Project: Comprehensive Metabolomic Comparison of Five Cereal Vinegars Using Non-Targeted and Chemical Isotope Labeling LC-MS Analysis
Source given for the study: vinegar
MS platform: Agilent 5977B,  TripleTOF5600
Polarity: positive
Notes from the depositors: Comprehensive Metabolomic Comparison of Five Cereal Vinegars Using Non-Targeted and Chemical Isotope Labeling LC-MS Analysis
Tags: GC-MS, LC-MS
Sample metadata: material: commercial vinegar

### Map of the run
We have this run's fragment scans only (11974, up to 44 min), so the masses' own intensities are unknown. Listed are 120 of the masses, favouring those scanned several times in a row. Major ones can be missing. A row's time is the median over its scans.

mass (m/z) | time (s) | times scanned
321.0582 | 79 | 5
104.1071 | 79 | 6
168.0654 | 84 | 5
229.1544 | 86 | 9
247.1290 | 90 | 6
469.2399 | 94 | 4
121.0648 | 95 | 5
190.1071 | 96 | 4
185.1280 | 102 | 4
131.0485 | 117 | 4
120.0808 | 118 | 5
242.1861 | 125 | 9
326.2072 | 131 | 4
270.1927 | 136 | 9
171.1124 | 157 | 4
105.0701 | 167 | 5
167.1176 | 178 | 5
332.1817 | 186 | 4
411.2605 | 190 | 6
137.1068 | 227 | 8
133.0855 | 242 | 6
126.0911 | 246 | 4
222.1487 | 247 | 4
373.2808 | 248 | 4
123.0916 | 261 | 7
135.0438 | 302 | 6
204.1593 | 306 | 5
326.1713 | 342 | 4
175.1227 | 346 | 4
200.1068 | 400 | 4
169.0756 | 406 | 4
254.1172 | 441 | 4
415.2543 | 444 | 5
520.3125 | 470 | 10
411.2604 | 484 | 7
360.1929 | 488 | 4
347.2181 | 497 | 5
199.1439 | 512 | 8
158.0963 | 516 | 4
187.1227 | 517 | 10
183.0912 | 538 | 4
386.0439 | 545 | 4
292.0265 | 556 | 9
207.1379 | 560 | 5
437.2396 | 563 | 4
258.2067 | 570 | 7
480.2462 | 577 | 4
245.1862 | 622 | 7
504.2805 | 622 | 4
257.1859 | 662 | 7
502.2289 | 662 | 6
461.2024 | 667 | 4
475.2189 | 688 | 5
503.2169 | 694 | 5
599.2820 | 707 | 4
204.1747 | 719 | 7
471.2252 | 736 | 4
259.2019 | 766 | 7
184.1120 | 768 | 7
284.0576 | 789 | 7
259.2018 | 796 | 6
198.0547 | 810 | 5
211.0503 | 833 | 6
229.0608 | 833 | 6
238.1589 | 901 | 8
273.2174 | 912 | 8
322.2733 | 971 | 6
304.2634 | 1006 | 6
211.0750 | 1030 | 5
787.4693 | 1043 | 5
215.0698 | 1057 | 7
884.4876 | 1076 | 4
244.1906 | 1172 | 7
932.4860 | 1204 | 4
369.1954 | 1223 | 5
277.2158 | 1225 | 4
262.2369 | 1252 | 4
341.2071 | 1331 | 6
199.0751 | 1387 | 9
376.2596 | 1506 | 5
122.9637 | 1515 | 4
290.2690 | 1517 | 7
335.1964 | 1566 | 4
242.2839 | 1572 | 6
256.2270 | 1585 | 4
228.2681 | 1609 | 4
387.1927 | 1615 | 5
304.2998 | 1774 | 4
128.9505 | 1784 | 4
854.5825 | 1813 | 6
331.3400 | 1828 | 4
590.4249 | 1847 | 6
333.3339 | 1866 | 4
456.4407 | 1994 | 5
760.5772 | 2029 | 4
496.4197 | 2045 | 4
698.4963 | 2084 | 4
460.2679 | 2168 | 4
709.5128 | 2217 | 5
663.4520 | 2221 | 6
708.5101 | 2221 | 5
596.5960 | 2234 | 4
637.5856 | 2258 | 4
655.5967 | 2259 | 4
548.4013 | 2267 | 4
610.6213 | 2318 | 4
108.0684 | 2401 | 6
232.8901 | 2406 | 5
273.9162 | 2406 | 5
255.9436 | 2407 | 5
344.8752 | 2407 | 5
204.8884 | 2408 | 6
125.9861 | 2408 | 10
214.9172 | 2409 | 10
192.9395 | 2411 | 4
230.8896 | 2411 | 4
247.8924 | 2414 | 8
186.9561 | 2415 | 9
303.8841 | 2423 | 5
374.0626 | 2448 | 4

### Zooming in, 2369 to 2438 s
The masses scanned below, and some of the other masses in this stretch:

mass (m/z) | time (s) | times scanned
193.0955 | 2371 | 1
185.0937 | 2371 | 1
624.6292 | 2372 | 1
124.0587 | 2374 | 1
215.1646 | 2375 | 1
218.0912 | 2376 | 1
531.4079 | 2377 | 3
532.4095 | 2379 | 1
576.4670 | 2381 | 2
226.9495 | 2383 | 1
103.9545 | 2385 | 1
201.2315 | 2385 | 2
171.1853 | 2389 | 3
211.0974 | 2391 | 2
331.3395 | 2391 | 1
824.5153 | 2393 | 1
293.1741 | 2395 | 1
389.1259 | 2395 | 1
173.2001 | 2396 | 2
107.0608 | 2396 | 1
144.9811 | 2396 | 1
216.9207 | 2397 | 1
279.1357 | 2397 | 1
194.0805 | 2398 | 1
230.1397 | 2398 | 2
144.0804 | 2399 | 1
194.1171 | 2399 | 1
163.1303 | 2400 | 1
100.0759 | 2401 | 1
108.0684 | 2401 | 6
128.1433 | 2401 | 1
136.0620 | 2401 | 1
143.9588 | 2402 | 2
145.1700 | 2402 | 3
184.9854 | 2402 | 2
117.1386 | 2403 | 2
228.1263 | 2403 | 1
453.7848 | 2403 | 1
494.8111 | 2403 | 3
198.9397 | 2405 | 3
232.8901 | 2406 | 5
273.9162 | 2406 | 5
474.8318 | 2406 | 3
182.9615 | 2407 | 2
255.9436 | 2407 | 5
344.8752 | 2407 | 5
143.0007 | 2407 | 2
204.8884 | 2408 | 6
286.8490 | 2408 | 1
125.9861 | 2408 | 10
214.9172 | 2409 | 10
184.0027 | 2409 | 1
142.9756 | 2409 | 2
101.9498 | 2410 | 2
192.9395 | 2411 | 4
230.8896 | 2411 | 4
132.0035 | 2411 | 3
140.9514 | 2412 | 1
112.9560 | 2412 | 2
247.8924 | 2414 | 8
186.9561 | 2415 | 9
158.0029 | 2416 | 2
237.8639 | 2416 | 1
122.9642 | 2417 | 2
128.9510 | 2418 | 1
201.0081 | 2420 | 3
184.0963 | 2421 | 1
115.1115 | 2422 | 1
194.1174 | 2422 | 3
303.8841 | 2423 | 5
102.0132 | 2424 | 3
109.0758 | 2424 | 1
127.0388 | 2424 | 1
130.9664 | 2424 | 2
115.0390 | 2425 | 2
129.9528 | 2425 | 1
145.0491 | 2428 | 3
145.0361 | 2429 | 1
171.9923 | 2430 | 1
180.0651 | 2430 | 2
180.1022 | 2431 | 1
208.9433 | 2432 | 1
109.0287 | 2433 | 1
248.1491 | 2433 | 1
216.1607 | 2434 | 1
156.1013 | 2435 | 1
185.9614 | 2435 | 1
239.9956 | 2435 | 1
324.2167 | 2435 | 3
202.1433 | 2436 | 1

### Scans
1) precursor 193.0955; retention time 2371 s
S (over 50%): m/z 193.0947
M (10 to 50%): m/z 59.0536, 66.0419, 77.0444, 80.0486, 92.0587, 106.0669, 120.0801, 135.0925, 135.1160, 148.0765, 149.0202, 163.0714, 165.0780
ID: No formula scored well. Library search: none.

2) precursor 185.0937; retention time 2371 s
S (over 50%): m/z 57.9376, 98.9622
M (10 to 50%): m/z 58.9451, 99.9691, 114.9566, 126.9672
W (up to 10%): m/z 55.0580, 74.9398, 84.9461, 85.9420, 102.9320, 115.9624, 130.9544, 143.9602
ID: Reads as inorganic or metal-containing ion.

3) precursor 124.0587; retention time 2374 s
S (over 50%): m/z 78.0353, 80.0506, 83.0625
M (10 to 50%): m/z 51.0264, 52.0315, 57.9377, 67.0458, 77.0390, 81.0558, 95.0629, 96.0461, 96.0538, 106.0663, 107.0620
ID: No formula scored well. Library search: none.

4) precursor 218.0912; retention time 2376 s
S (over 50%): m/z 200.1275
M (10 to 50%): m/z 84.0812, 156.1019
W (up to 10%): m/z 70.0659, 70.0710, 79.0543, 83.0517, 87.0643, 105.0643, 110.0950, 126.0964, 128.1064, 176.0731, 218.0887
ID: Small ions: 84.0812 C5H10N+, 70.0659 C4H8N+. No formula scored well. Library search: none.

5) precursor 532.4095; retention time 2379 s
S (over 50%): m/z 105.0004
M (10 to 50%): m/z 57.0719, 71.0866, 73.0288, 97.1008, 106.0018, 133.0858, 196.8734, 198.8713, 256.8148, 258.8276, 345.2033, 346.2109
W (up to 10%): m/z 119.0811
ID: The ion is C30H59O5S+. What was isolated is the M+1 isotope of that ion.

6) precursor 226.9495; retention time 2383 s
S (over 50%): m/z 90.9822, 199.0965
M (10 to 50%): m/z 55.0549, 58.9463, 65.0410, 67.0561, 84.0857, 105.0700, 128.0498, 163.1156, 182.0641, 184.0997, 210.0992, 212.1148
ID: No formula scored well. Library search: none.

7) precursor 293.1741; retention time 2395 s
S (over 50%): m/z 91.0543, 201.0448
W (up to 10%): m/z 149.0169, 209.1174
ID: Ion C17H25O4+, likely [M+H]+ of C17H24O4; structure open. Likely class: Benzene and substituted derivatives.
Ranked candidates for C17H24O4 [M+H]+:
- 10-oxo-10-phenylmethoxydecanoic acid, O=C(O)CCCCCCCCC(=O)OCc1ccccc1 (8%)
- 6-O-benzyl 1-O-butyl hexanedioate, CCCCOC(=O)CCCCC(=O)OCc1ccccc1 (6%)
- none of these (86%)
Annotated peaks:
- m/z 209.1174 C12H17O3+ loss of C5H8O
- m/z 91.0543 C7H7+

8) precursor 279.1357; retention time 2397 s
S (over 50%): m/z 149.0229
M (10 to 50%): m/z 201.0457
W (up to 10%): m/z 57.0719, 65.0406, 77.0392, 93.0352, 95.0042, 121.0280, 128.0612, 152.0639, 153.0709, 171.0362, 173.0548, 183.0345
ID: Tentative composition C14H19N2O4+. The call may need more than this one scan.
Annotated peaks:
- m/z 173.0548 C6H9N2O4+ loss of C8H10
- m/z 149.0229 C8H5O3+ loss of C6H14N2O
- m/z 121.0280 C7H5O2+ loss of C7H14N2O2

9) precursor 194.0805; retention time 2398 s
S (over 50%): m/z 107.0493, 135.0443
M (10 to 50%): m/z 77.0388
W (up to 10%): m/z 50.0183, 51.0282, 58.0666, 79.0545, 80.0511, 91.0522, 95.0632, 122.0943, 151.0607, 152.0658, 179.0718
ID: The ion is C10H12NO3+.
Annotated peaks:
- m/z 135.0443 C8H7O2+ loss of C2H5NO
- m/z 107.0493 C7H7O+ loss of C3H5NO2
- m/z 79.0545 C6H7+ loss of C4H5NO3
- m/z 77.0388 C6H5+ loss of C4H7NO3

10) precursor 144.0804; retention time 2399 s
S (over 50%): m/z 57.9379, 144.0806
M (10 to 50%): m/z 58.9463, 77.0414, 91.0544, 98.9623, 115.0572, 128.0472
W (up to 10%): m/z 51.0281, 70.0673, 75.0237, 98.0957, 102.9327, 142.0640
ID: Tentative composition C10H10N+. The call may need more than this one scan. Some main peaks are unassigned, so the spectrum may be mixed.

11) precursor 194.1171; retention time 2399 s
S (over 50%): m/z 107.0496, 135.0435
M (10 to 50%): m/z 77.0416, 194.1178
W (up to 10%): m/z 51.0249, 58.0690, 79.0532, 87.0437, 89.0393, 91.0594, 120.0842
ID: The ion is C11H16NO2+.
Annotated peaks:
- m/z 194.1178 C11H16NO2+ precursor
- m/z 135.0435 C8H7O2+ loss of C3H9N
- m/z 107.0496 C7H7O+ loss of C4H9NO

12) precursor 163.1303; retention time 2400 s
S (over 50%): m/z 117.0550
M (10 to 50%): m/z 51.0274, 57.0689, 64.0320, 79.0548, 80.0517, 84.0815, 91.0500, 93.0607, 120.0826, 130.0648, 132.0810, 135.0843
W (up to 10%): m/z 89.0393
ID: Small ions: 57.0689 C4H9+. No formula scored well. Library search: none.

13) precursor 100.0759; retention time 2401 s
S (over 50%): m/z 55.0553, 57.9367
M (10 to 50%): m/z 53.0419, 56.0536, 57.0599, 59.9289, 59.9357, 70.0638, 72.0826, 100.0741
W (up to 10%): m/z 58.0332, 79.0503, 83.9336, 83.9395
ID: Tentative composition C5H10NO+. The call may need more than this one scan. Some main peaks are unassigned, so the spectrum may be mixed.

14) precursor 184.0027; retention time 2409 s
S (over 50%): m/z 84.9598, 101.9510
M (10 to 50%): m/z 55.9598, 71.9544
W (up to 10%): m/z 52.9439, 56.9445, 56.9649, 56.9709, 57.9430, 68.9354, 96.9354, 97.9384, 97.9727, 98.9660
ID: Reads as inorganic or metal-containing ion.

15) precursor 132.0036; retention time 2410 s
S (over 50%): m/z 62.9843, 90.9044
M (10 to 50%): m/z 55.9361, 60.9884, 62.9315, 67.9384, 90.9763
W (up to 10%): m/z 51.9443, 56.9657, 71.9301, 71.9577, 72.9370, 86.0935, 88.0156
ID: Reads as inorganic or metal-containing ion.

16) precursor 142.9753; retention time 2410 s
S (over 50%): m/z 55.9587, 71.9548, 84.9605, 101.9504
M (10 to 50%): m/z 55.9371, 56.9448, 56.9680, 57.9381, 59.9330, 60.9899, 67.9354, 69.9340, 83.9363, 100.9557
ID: Reads as inorganic or metal-containing ion.

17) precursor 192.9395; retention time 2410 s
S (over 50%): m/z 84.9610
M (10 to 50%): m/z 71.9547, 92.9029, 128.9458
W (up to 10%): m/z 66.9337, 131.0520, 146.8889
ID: Reads as inorganic or metal-containing ion.

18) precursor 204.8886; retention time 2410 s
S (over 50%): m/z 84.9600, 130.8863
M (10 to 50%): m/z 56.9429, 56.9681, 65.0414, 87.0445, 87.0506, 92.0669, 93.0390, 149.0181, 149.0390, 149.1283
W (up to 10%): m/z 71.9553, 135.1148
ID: Reads as inorganic or metal-containing ion.

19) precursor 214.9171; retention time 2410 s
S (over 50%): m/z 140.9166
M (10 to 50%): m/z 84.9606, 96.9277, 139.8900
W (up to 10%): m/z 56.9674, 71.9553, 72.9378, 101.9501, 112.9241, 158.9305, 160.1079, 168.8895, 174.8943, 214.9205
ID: Reads as inorganic or metal-containing ion.

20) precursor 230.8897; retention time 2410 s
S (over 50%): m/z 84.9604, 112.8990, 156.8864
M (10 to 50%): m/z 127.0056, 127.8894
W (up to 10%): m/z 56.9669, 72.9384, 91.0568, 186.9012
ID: Reads as inorganic or metal-containing ion.

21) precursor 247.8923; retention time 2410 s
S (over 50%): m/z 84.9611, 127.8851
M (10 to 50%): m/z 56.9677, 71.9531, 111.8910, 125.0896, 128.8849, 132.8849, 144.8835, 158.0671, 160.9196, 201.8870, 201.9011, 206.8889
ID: Reads as inorganic or metal-containing ion.

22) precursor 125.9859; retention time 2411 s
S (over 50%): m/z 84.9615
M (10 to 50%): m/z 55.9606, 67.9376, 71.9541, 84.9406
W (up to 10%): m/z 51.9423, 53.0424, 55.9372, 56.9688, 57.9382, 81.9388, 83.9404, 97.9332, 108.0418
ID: Reads as inorganic or metal-containing ion.

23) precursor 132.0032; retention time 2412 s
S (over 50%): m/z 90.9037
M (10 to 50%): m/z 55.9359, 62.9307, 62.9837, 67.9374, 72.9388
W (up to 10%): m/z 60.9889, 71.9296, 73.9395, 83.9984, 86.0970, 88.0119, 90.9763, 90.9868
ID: Reads as inorganic or metal-containing ion.

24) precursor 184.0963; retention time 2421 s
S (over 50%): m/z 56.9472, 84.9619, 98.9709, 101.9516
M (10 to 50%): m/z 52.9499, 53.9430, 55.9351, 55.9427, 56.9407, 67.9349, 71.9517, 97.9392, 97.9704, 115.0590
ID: Tentative composition C9H14NO3+. Some main peaks are unassigned, so the spectrum may be mixed.

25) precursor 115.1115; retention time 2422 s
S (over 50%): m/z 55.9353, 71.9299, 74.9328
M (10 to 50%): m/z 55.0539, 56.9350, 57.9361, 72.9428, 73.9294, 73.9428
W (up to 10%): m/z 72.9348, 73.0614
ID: Tentative composition C7H15O+. Some main peaks are unassigned, so the spectrum may be mixed.

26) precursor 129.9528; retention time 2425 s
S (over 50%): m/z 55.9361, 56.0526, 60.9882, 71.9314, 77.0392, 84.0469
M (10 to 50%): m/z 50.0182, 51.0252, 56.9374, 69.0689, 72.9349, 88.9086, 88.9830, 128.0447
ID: No formula scored well. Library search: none.

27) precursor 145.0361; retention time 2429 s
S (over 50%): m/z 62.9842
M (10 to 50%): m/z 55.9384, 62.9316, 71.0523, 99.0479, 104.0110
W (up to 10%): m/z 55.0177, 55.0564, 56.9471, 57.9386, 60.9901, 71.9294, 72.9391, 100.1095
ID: Small ions: 55.0177 C3H3O+. No formula scored well. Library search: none.

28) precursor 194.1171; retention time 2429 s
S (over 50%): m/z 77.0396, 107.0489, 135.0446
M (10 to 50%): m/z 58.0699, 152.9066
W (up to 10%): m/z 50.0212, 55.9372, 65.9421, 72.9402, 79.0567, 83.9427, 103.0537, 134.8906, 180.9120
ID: The ion is C11H16NO2+.
Annotated peaks:
- m/z 135.0446 C8H7O2+ loss of C3H9N
- m/z 107.0489 C7H7O+ loss of C4H9NO
- m/z 77.0396 C6H5+ loss of C5H11NO2

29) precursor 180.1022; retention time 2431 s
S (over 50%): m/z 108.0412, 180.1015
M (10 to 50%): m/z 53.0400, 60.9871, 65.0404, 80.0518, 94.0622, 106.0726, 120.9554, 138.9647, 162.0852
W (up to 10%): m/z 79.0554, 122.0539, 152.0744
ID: Tentative composition C10H14NO2+. Some main peaks are unassigned, so the spectrum may be mixed.

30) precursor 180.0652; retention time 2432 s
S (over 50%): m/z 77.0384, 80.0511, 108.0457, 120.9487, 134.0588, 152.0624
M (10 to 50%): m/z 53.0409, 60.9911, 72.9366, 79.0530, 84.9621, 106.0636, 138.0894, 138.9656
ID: Small ions: 108.0457 C6H6NO+, 77.0384 C6H5+. No formula scored well. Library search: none.

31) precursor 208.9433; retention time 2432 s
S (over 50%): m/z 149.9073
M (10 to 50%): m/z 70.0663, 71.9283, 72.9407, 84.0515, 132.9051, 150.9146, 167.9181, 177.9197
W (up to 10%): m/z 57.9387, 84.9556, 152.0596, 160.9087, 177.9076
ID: Reads as inorganic or metal-containing ion.

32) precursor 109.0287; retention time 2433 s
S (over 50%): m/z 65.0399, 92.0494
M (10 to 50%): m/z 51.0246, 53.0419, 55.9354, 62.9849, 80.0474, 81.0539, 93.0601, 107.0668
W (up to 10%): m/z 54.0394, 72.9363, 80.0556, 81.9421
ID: Tentative composition C6H5O2+. Some main peaks are unassigned, so the spectrum may be mixed.

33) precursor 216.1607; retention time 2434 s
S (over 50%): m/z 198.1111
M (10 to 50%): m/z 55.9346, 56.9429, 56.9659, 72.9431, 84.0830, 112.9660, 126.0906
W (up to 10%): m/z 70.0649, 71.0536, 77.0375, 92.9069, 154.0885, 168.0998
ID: Small ions: 70.0649 C4H8N+. No formula scored well. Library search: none.

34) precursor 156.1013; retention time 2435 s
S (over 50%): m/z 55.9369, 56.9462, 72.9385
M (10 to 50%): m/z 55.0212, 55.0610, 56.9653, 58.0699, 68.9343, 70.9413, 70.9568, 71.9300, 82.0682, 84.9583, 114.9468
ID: Tentative composition C8H14NO2+. Some main peaks are unassigned, so the spectrum may be mixed.

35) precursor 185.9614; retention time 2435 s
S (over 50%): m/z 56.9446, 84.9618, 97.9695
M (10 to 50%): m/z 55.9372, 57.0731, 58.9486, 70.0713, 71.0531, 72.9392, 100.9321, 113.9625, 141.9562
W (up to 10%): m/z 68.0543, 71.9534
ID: Reads as inorganic or metal-containing ion.

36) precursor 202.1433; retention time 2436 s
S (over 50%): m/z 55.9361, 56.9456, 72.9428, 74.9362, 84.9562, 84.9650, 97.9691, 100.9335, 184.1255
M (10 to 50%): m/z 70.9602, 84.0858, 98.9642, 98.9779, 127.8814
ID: Tentative composition C10H20NO3+. Some main peaks are unassigned, so the spectrum may be mixed.

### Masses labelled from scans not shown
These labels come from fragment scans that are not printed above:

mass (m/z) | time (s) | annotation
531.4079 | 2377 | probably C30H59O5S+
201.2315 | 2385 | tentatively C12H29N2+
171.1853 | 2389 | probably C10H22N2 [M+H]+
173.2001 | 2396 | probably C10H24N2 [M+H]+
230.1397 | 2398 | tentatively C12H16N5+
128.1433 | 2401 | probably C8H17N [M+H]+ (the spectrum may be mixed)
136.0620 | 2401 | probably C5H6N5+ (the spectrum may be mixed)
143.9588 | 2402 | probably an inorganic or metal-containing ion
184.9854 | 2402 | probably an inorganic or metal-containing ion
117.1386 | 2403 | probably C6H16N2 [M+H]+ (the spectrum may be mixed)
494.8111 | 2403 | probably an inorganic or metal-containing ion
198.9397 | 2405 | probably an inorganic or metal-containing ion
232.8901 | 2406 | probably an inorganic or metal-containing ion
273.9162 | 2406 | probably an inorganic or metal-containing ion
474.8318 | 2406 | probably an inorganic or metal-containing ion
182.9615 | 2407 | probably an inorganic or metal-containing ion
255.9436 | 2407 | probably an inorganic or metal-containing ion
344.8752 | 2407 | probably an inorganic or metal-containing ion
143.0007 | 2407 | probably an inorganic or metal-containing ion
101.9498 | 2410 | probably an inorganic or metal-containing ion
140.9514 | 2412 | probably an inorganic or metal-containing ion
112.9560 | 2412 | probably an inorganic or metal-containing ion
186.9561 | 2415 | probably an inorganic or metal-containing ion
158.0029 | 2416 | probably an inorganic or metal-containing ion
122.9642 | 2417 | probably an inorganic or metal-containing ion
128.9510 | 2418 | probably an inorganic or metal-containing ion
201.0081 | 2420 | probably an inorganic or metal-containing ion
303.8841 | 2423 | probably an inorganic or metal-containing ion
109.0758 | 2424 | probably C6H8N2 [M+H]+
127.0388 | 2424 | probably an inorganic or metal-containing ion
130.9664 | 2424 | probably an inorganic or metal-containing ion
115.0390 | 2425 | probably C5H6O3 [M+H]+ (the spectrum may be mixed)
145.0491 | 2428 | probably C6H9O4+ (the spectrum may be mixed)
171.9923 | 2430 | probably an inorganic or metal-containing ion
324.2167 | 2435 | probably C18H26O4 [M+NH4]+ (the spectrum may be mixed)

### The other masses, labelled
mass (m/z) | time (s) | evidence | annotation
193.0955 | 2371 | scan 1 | unassigned
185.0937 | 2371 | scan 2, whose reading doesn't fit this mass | unassigned
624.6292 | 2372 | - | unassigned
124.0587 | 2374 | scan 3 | unassigned
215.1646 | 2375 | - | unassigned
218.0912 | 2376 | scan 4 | unassigned
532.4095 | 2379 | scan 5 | perhaps an isotope peak of C30H59O5S+
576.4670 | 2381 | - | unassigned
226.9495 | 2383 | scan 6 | unassigned
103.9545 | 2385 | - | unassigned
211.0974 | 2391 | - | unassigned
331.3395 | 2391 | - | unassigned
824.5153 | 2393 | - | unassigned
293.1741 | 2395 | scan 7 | probably C17H24O4 [M+H]+
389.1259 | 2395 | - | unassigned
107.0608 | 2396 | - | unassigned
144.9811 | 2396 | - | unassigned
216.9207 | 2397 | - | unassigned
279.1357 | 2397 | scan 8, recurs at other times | tentatively C14H19N2O4+ (perhaps background, or a peak's tail)
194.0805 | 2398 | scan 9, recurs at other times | C10H12NO3+ (perhaps background, or a peak's tail)
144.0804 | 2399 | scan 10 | tentatively C10H10N+ (the spectrum may be mixed)
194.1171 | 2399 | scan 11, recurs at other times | C11H16NO2+ (perhaps background, or a peak's tail)
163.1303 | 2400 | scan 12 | unassigned
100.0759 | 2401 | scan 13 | tentatively C5H10NO+ (the spectrum may be mixed)
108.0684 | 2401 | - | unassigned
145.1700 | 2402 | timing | probably [M+NH4]+ of the molecule that gives 128.1433 (C8H17N)
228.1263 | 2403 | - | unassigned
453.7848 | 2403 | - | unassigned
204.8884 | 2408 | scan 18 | probably an inorganic or metal-containing ion
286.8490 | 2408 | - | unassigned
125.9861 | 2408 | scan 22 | probably an inorganic or metal-containing ion
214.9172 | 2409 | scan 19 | probably an inorganic or metal-containing ion
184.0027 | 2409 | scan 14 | probably an inorganic or metal-containing ion
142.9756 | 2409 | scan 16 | probably an inorganic or metal-containing ion
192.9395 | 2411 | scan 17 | probably an inorganic or metal-containing ion
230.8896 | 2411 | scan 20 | probably an inorganic or metal-containing ion
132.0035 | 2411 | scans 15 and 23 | probably an inorganic or metal-containing ion
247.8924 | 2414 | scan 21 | probably an inorganic or metal-containing ion
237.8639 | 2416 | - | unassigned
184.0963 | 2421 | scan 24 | tentatively C9H14NO3+ (the spectrum may be mixed)
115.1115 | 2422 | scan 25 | tentatively C7H15O+ (the spectrum may be mixed)
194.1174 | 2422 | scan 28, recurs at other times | C11H16NO2+ (perhaps background, or a peak's tail)
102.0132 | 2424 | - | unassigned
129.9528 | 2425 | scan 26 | unassigned
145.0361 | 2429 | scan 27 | unassigned
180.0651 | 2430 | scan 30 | unassigned
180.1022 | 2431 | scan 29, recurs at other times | tentatively C10H14NO2+ (the spectrum may be mixed) (perhaps background, or a peak's tail)
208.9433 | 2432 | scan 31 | probably an inorganic or metal-containing ion
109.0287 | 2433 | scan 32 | tentatively C6H5O2+ (the spectrum may be mixed)
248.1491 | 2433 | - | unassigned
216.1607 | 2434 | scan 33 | unassigned
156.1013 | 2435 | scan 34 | tentatively C8H14NO2+ (the spectrum may be mixed)
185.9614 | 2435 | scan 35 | probably an inorganic or metal-containing ion
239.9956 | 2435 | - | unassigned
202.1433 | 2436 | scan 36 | tentatively C10H20NO3+ (the spectrum may be mixed)

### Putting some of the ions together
- At 2401 s, 2 masses probably come from one molecule, C8H17N: 128.1433 [M+H]+ and 145.1700 [M+NH4]+.